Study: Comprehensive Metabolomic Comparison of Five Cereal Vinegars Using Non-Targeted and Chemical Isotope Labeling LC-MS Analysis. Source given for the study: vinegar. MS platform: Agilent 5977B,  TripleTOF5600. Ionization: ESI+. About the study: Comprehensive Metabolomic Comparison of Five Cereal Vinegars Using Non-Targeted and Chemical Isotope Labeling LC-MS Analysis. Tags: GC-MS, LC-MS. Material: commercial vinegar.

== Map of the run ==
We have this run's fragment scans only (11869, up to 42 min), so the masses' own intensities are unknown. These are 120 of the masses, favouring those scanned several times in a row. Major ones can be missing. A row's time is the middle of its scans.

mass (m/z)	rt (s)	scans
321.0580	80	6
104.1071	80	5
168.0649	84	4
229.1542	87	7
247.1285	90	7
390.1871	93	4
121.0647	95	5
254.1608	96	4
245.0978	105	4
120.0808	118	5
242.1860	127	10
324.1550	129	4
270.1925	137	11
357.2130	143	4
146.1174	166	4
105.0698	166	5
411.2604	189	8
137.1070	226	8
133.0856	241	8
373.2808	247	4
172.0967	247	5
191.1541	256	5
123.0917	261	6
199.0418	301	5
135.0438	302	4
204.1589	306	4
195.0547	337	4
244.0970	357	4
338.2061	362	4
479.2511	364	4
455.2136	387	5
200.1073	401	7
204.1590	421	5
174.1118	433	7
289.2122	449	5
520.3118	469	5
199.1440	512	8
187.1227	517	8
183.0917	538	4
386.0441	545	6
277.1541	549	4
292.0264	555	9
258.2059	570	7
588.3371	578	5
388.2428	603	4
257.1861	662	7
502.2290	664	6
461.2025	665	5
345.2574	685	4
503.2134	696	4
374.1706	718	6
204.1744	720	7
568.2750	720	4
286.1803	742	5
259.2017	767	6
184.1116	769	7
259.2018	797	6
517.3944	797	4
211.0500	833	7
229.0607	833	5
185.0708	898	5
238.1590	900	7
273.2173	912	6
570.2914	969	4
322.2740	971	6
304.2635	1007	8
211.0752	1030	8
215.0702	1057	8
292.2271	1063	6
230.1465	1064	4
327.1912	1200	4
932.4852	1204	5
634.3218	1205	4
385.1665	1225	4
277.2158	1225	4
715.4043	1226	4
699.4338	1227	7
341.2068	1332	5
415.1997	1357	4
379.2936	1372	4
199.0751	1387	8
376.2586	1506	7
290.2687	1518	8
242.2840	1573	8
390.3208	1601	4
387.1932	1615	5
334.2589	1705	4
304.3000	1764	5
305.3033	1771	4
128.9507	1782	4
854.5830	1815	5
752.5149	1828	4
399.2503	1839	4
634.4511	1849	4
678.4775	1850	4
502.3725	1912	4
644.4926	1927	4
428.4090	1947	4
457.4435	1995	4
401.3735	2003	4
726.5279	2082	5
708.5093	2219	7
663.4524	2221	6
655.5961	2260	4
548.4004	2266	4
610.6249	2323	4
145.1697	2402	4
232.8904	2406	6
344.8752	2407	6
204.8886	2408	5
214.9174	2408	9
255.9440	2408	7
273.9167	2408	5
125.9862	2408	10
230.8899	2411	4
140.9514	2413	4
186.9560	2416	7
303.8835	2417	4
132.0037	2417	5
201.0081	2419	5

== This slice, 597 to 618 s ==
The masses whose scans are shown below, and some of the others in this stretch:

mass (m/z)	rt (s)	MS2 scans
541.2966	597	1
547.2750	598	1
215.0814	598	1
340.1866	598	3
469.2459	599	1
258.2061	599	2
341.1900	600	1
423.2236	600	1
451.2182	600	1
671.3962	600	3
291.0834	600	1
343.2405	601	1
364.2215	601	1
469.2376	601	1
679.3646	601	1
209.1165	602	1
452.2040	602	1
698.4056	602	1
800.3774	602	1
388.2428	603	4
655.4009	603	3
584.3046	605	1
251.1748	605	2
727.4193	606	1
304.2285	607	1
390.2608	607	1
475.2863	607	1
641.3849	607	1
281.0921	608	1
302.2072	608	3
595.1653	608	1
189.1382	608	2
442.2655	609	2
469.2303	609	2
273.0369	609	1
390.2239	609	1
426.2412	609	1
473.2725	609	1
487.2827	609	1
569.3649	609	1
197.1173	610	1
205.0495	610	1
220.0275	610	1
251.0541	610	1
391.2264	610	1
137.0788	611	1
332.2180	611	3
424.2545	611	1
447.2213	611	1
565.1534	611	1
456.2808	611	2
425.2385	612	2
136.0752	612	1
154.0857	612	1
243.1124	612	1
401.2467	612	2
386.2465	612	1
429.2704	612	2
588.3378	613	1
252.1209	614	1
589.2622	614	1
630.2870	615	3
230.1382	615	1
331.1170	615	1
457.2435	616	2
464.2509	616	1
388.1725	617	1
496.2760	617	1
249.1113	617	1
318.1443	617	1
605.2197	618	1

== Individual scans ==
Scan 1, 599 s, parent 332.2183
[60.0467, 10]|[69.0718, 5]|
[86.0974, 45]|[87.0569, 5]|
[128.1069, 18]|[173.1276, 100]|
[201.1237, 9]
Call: Assigned product ions: 201.1237 C9H17N2O3+, 173.1276 C8H17N2O2+, 128.1069 C7H14NO+, 86.0974 C5H12N+. C15H30N3O5+; most likely C15H29N3O5 as [M+H]+. No structure assigned. (p = 1.00).
Ranked candidates for C15H29N3O5 [M+H]+:
  Ser-Ile-Ile, CCC(C)C(NC(=O)C(NC(=O)C(N)CO)C(C)CC)C(=O)O, p=16%
  Ser-Ile-Leu, CCC(C)C(NC(=O)C(N)CO)C(=O)NC(CC(C)C)C(=O)O, p=10%
  Ser-Leu-Leu, CC(C)CC(NC(=O)C(CC(C)C)NC(=O)C(N)CO)C(=O)O, p=4%
  Ser-Leu-Ile, CCC(C)C(NC(=O)C(CC(C)C)NC(=O)C(N)CO)C(=O)O, p=4%
  other, p=66%

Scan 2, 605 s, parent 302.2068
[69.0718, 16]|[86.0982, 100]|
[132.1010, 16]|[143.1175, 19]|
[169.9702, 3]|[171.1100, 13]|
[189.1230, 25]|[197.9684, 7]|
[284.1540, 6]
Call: Composition C14H28N3O4+; not identified further. This scan alone may not settle the call. Much of the strong signal is not assigned to this ion.

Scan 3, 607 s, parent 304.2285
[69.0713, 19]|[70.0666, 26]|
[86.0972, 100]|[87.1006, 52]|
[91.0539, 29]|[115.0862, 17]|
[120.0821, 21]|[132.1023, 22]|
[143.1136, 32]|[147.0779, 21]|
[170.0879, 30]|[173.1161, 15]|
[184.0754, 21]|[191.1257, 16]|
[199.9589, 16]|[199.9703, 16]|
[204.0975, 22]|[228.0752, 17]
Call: Low-mass fragments fit 120.0821 C8H10N+, 91.0539 C7H7+, 86.0972 C5H12N+. Commonly read as 120.0821 (phenylalanine immonium), 91.0539 (benzyl or tropylium), though other structures fit.

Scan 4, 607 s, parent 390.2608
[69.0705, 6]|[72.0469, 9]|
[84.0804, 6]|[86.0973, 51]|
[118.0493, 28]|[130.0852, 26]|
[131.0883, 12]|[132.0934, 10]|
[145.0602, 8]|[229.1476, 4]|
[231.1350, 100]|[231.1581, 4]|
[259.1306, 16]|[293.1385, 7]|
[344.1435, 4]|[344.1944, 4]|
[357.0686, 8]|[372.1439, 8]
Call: Low-mass fragments fit 145.0602 C5H9N2O3+, 118.0493 C4H8NO3+, 86.0973 C5H12N+, 84.0804 C5H10N+, 69.0705 C5H9+. Commonly read as 86.0973 (leucine or isoleucine immonium), though other structures fit.

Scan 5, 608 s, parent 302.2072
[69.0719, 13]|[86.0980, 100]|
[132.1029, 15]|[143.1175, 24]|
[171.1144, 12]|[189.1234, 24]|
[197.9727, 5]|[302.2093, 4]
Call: Composition C14H28N3O4+; not identified further. This scan alone may not settle the call. Much of the strong signal is not assigned to this ion.

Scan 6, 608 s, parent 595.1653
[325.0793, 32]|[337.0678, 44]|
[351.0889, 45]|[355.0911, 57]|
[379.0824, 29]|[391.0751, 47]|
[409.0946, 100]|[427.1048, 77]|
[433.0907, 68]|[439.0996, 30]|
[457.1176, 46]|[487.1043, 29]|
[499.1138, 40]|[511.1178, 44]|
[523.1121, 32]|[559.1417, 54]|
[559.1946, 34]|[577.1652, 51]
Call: Assigned product ions: 427.1048 C22H19O9+, 409.0946 C15H21O13+. Composition C27H31O15+; not identified further. (p = 1.00)

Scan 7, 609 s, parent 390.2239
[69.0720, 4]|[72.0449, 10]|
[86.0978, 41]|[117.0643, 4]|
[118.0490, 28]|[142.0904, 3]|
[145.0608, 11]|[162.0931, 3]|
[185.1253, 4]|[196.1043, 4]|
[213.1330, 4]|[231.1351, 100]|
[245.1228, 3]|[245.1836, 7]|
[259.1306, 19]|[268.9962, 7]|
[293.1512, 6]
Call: Assigned product ions: 231.1351 C10H19N2O4+, 118.0490 C4H8NO3+. C17H32N3O7+; most likely C17H31N3O7 as [M+H]+. No structure assigned. (p = 0.97)

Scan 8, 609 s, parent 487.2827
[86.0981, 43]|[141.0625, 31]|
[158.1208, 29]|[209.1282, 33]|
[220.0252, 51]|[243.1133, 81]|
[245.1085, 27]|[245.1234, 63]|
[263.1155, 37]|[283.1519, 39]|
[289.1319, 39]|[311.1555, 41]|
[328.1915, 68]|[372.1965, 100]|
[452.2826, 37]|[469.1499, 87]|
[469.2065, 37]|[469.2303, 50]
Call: Not annotated.

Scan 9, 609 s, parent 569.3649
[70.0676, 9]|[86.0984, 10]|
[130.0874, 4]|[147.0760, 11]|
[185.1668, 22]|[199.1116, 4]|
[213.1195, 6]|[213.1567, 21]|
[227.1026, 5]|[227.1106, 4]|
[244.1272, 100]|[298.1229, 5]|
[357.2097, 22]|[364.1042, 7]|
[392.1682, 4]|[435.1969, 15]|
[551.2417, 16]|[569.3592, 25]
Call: Fragment formulas: 357.2097 C11H29N6O7+, 244.1272 C5H18N5O6+, 147.0760 C5H11N2O3+. C27H49N6O7+; most likely C27H48N6O7 as [M+H]+. No structure assigned. (p = 0.94) Class: Polypeptides.

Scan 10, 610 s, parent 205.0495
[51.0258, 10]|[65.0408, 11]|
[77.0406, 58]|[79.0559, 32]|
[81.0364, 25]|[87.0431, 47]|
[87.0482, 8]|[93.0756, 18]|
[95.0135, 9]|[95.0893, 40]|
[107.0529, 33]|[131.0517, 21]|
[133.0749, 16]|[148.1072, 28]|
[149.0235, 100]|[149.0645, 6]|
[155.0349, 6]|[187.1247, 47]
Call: Fragments: 155.0349 C7H7O4+, 149.0235 C8H5O3+, 95.0135 C5H3O2+. Ion formula probably C11H9O4+. Much of the strong signal is not assigned to this ion.

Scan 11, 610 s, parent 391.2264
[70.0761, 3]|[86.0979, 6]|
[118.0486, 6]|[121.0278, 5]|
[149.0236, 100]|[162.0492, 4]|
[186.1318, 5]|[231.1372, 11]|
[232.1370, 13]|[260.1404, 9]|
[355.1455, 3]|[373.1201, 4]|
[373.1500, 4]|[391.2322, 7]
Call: C17H32N3O7+; most likely C17H31N3O7 as [M+H]+. No structure assigned. What was isolated is the M+1 isotope of that ion. (p = 0.89)

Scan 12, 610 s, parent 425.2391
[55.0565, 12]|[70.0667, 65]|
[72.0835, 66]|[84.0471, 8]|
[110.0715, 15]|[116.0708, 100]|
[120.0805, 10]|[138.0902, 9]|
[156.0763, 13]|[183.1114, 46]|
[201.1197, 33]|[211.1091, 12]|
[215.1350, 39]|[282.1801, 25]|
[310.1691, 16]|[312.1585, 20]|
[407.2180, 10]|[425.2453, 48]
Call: Composition C20H33N4O6+; not identified further. This ion alone may not settle the call.

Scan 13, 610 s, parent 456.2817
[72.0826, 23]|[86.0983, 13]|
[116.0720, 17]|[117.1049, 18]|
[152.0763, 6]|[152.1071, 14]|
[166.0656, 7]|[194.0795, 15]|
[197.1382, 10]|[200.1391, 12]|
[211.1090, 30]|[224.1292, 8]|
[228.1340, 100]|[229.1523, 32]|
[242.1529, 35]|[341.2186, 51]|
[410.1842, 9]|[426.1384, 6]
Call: Ion formula probably C21H38N5O6+. (p = 0.78)

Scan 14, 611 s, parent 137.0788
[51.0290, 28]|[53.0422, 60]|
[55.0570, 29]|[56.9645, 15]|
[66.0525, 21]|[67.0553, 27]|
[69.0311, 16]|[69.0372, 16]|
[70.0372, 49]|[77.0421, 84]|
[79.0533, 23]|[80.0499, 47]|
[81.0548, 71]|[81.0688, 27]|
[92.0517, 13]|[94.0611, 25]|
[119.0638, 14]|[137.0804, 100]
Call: Composition C8H10NO+; not identified further. What was isolated is the M+1 isotope of that ion.

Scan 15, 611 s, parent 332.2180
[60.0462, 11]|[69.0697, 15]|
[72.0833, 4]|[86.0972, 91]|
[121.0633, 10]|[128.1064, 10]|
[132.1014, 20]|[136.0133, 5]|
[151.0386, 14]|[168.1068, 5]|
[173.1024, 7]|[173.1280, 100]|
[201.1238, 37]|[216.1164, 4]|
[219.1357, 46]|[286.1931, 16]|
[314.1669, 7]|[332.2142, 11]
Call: Peaks explained: 219.1357 C9H19N2O4+, 201.1238 C9H17N2O3+, 173.1280 C8H17N2O2+, 132.1014 C6H14NO2+, 86.0972 C5H12N+, 69.0697 C5H9+. C15H30N3O5+; most likely C15H29N3O5 as [M+H]+. No structure assigned. (p = 0.95).
Ranked candidates for C15H29N3O5 [M+H]+:
  Ile-Ser-Ile, CCC(C)C(N)C(=O)NC(CO)C(=O)NC(C(=O)O)C(C)CC, p=11%
  Leu-Ser-Leu, CC(C)CC(N)C(=O)NC(CO)C(=O)NC(CC(C)C)C(=O)O, p=6%
  Ile-Ser-Leu, CCC(C)C(N)C(=O)NC(CO)C(=O)NC(CC(C)C)C(=O)O, p=4%
  Leu-Ser-Ile, CCC(C)C(NC(=O)C(CO)NC(=O)C(N)CC(C)C)C(=O)O, p=4%
  other, p=75%

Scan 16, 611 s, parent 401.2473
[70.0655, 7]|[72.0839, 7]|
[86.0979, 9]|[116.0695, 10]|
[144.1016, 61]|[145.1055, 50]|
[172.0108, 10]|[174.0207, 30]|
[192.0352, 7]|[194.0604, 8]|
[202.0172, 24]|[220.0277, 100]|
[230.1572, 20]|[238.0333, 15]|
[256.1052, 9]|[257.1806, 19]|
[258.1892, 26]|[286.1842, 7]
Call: Composition C19H34N3O6+; not identified further. What was isolated is the M+1 isotope of that ion.

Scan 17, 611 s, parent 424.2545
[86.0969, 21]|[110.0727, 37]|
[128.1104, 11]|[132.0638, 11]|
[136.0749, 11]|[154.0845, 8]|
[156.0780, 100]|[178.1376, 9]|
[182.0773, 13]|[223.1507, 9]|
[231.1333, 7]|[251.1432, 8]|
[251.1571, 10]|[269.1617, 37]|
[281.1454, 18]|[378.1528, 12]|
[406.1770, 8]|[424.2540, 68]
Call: Ion formula probably C20H34N5O5+. (p = 0.54)

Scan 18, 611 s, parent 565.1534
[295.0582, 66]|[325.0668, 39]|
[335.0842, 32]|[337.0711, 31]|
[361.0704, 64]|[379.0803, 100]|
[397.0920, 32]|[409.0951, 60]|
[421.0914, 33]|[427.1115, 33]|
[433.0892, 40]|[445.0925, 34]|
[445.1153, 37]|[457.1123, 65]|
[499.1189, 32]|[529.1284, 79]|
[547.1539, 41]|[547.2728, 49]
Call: Assigned product ions: 457.1123 C23H21O10+, 433.0892 C24H17O8+, 409.0951 C15H21O13+, 295.0582 C17H11O5+. Composition C26H29O14+; not identified further. (p = 1.00) Class: Flavonoids.

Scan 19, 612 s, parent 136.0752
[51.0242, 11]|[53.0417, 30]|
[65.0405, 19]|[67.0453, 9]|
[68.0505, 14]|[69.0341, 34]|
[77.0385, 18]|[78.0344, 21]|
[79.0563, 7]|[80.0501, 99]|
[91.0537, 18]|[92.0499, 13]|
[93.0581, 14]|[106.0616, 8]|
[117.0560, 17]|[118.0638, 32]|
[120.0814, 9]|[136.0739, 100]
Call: Neutral losses: CH3NO to 91.0537. Low-mass fragments fit 92.0499 C6H6N+, 80.0501 C5H6N+, 78.0344 C5H4N+, 77.0385 C6H5+, 68.0505 C4H6N+.

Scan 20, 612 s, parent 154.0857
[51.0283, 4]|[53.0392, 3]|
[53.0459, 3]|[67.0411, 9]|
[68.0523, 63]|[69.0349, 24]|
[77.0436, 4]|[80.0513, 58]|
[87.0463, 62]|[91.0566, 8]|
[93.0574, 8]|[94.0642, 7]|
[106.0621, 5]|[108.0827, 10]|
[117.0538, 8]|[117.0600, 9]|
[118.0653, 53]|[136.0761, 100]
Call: Composition C8H12NO2+; not identified further. This ion alone may not settle the call. Much of the strong signal is not assigned to this ion.

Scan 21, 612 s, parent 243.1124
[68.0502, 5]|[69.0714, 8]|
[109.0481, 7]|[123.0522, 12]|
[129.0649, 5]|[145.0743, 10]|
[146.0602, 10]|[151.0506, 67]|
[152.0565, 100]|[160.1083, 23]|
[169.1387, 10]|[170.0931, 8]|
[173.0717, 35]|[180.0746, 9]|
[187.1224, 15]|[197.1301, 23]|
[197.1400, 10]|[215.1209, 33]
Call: C14H15N2O2+; most likely C14H14N2O2 as [M+H]+. No structure assigned.

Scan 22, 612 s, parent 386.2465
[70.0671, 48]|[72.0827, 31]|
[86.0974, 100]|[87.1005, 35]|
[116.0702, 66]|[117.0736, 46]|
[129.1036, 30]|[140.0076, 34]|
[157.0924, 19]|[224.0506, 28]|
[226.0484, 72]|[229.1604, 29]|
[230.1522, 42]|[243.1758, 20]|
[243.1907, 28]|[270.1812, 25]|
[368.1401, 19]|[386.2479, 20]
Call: Ion formula probably C18H33N4O5+. What was isolated is the M+1 isotope of that ion.

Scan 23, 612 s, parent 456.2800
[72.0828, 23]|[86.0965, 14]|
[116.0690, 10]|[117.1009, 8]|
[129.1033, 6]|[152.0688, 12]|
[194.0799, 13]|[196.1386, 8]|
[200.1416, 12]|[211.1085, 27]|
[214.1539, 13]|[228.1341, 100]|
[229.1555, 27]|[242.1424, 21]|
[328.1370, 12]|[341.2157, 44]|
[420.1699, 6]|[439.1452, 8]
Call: Ion formula probably C21H38N5O6+. (p = 0.58)

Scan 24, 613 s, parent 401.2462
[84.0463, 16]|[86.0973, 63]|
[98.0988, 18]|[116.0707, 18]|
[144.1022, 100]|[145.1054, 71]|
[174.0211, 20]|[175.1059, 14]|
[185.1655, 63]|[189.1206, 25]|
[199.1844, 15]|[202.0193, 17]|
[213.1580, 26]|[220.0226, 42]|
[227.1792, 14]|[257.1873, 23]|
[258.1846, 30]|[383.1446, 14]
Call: C19H34N3O6+; most likely C19H33N3O6 as [M+H]+. No structure assigned. (p = 0.88) Class: Carboxylic acids and derivatives. What was isolated is the M+1 isotope of that ion.

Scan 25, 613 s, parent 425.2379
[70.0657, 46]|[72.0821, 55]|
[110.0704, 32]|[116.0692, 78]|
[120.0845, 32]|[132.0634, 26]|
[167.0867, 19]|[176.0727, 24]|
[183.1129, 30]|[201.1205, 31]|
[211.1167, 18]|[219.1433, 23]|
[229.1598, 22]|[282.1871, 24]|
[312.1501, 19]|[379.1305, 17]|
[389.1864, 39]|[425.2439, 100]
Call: Low-mass fragments fit 72.0821 C4H10N+, 70.0657 C4H8N+. Commonly read as 70.0657 (proline immonium), though other structures fit.

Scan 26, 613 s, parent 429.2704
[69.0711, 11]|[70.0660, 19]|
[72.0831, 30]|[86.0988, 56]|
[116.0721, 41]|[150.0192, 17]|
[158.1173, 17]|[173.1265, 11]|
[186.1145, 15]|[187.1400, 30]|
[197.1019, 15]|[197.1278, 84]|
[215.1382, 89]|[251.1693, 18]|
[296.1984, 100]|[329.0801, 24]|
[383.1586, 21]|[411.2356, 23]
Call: Assigned product ions: 215.1382 C10H19N2O3+, 197.1278 C10H17N2O2+. Composition C20H37N4O6+; not identified further. (p = 0.97)

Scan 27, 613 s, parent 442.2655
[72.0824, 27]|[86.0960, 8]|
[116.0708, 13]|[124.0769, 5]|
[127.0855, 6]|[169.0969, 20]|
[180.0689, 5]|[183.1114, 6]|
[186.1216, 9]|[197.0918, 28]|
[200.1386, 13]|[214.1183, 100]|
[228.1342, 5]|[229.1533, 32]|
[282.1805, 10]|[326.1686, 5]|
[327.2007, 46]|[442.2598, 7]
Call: Assigned product ions: 327.2007 C15H27N4O4+, 214.1183 C9H16N3O3+. C20H36N5O6+; most likely C20H35N5O6 as [M+H]+. No structure assigned. (p = 0.99)

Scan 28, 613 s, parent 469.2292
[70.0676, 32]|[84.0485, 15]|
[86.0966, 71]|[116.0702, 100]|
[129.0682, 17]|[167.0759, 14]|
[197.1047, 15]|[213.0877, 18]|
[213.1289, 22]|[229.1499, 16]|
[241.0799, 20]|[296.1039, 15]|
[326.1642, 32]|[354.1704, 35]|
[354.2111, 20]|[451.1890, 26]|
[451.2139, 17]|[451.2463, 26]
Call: Assigned product ions: 213.1289 C15H17O+, 213.0877 C9H13N2O4+, 116.0702 C5H10NO2+, 86.0966 C5H12N+. Ion formula probably C21H33N4O8+. (p = 0.57).
Ranked candidates for C21H32N4O8 [M+H]+:
  CC(C)CC(NC(=O)C(CCC(=O)O)NC(=O)C1CCC(=O)N1)C(=O)N1CCCC1C(=O)O (in silico), p=11%
  other, p=89%

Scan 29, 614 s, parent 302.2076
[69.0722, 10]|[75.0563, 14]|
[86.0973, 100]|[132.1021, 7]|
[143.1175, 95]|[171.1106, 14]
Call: Fragments: 143.1175 C7H15N2O+, 86.0973 C5H12N+, 75.0563 C2H7N2O+. C14H28N3O4+; most likely C14H27N3O4 as [M+H]+. No structure assigned. (p = 0.99).
Ranked candidates for C14H27N3O4 [M+H]+:
  Gly-Ile-Ile, CCC(C)C(NC(=O)C(NC(=O)CN)C(C)CC)C(=O)O, p=17%
  Gly-Leu-Ile, CCC(C)C(NC(=O)C(CC(C)C)NC(=O)CN)C(=O)O, p=5%
  Gly-Ile-Leu, CCC(C)C(NC(=O)CN)C(=O)NC(CC(C)C)C(=O)O, p=4%
  other, p=74%

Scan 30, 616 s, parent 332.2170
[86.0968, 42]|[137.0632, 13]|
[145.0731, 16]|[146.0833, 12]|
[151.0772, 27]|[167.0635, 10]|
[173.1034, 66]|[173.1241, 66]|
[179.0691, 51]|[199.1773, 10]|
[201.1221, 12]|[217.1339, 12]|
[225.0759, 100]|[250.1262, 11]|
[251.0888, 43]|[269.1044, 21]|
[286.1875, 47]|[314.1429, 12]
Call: Composition C15H30N3O5+; not identified further. This scan alone may not settle the call.

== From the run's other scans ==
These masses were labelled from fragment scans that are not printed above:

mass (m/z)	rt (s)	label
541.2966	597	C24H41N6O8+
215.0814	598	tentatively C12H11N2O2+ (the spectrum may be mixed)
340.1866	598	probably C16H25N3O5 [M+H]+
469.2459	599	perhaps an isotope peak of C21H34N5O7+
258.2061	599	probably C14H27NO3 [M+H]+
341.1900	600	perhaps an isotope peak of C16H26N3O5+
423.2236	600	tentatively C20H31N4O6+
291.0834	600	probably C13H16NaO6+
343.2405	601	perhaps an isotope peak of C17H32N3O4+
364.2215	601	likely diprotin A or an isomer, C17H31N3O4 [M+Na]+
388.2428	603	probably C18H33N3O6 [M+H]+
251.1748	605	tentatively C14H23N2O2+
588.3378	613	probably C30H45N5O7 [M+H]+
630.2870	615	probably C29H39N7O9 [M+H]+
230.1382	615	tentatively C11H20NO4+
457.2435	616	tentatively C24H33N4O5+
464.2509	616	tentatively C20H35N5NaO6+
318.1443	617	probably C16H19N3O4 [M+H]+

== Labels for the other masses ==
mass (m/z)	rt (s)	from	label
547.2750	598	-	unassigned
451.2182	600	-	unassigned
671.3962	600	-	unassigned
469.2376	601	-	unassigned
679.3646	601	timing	probably [2M+H]+ of the molecule that gives 340.1866 (C16H25N3O5)
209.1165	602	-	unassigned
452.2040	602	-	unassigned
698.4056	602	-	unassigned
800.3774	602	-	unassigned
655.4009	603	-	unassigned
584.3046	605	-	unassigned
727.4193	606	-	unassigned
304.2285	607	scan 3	unassigned
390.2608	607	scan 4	unassigned
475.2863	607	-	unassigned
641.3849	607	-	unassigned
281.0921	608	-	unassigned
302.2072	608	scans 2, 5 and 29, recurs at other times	probably C14H27N3O4 [M+H]+ (perhaps background, or a peak's tail)
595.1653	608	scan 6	C27H31O15+
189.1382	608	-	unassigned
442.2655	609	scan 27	probably C20H35N5O6 [M+H]+
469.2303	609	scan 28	tentatively C21H33N4O8+
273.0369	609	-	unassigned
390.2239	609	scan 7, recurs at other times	probably C17H31N3O7 [M+H]+ (perhaps background, or a peak's tail)
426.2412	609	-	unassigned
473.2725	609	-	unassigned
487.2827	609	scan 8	unassigned
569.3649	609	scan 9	probably C27H48N6O7 [M+H]+
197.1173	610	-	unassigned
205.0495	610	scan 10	tentatively C11H9O4+ (the spectrum may be mixed)
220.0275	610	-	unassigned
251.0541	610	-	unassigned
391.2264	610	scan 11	perhaps an isotope peak of C17H32N3O7+
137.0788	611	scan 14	perhaps an isotope peak of C8H10NO+
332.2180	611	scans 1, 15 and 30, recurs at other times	probably C15H29N3O5 [M+H]+ (perhaps background, or a peak's tail)
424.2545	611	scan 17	tentatively C20H34N5O5+
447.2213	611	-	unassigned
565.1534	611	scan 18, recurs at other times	C26H29O14+ (perhaps background, or a peak's tail)
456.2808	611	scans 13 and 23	tentatively C21H38N5O6+
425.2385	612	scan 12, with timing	probably [M+H-NH3]+ of the molecule that gives 442.2655 (C20H35N5O6)
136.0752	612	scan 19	unassigned
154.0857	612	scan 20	probably C8H12NO2+ (the spectrum may be mixed)
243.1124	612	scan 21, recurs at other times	probably C14H14N2O2 [M+H]+ (perhaps background, or a peak's tail)
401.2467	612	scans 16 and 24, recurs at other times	perhaps an isotope peak of C19H34N3O6+ (perhaps background, or a peak's tail)
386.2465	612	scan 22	perhaps an isotope peak of C18H33N4O5+
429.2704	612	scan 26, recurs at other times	C20H37N4O6+ (perhaps background, or a peak's tail)
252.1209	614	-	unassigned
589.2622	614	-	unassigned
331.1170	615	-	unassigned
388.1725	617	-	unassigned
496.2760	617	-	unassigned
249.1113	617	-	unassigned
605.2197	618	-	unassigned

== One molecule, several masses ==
- At 598 s, 2 masses probably come from one molecule, C16H25N3O5: 340.1866 [M+H]+ and 679.3646 [2M+H]+.
- At 609 s, 2 masses probably come from one molecule, C20H35N5O6: 442.2655 [M+H]+ and 425.2385 [M+H-NH3]+.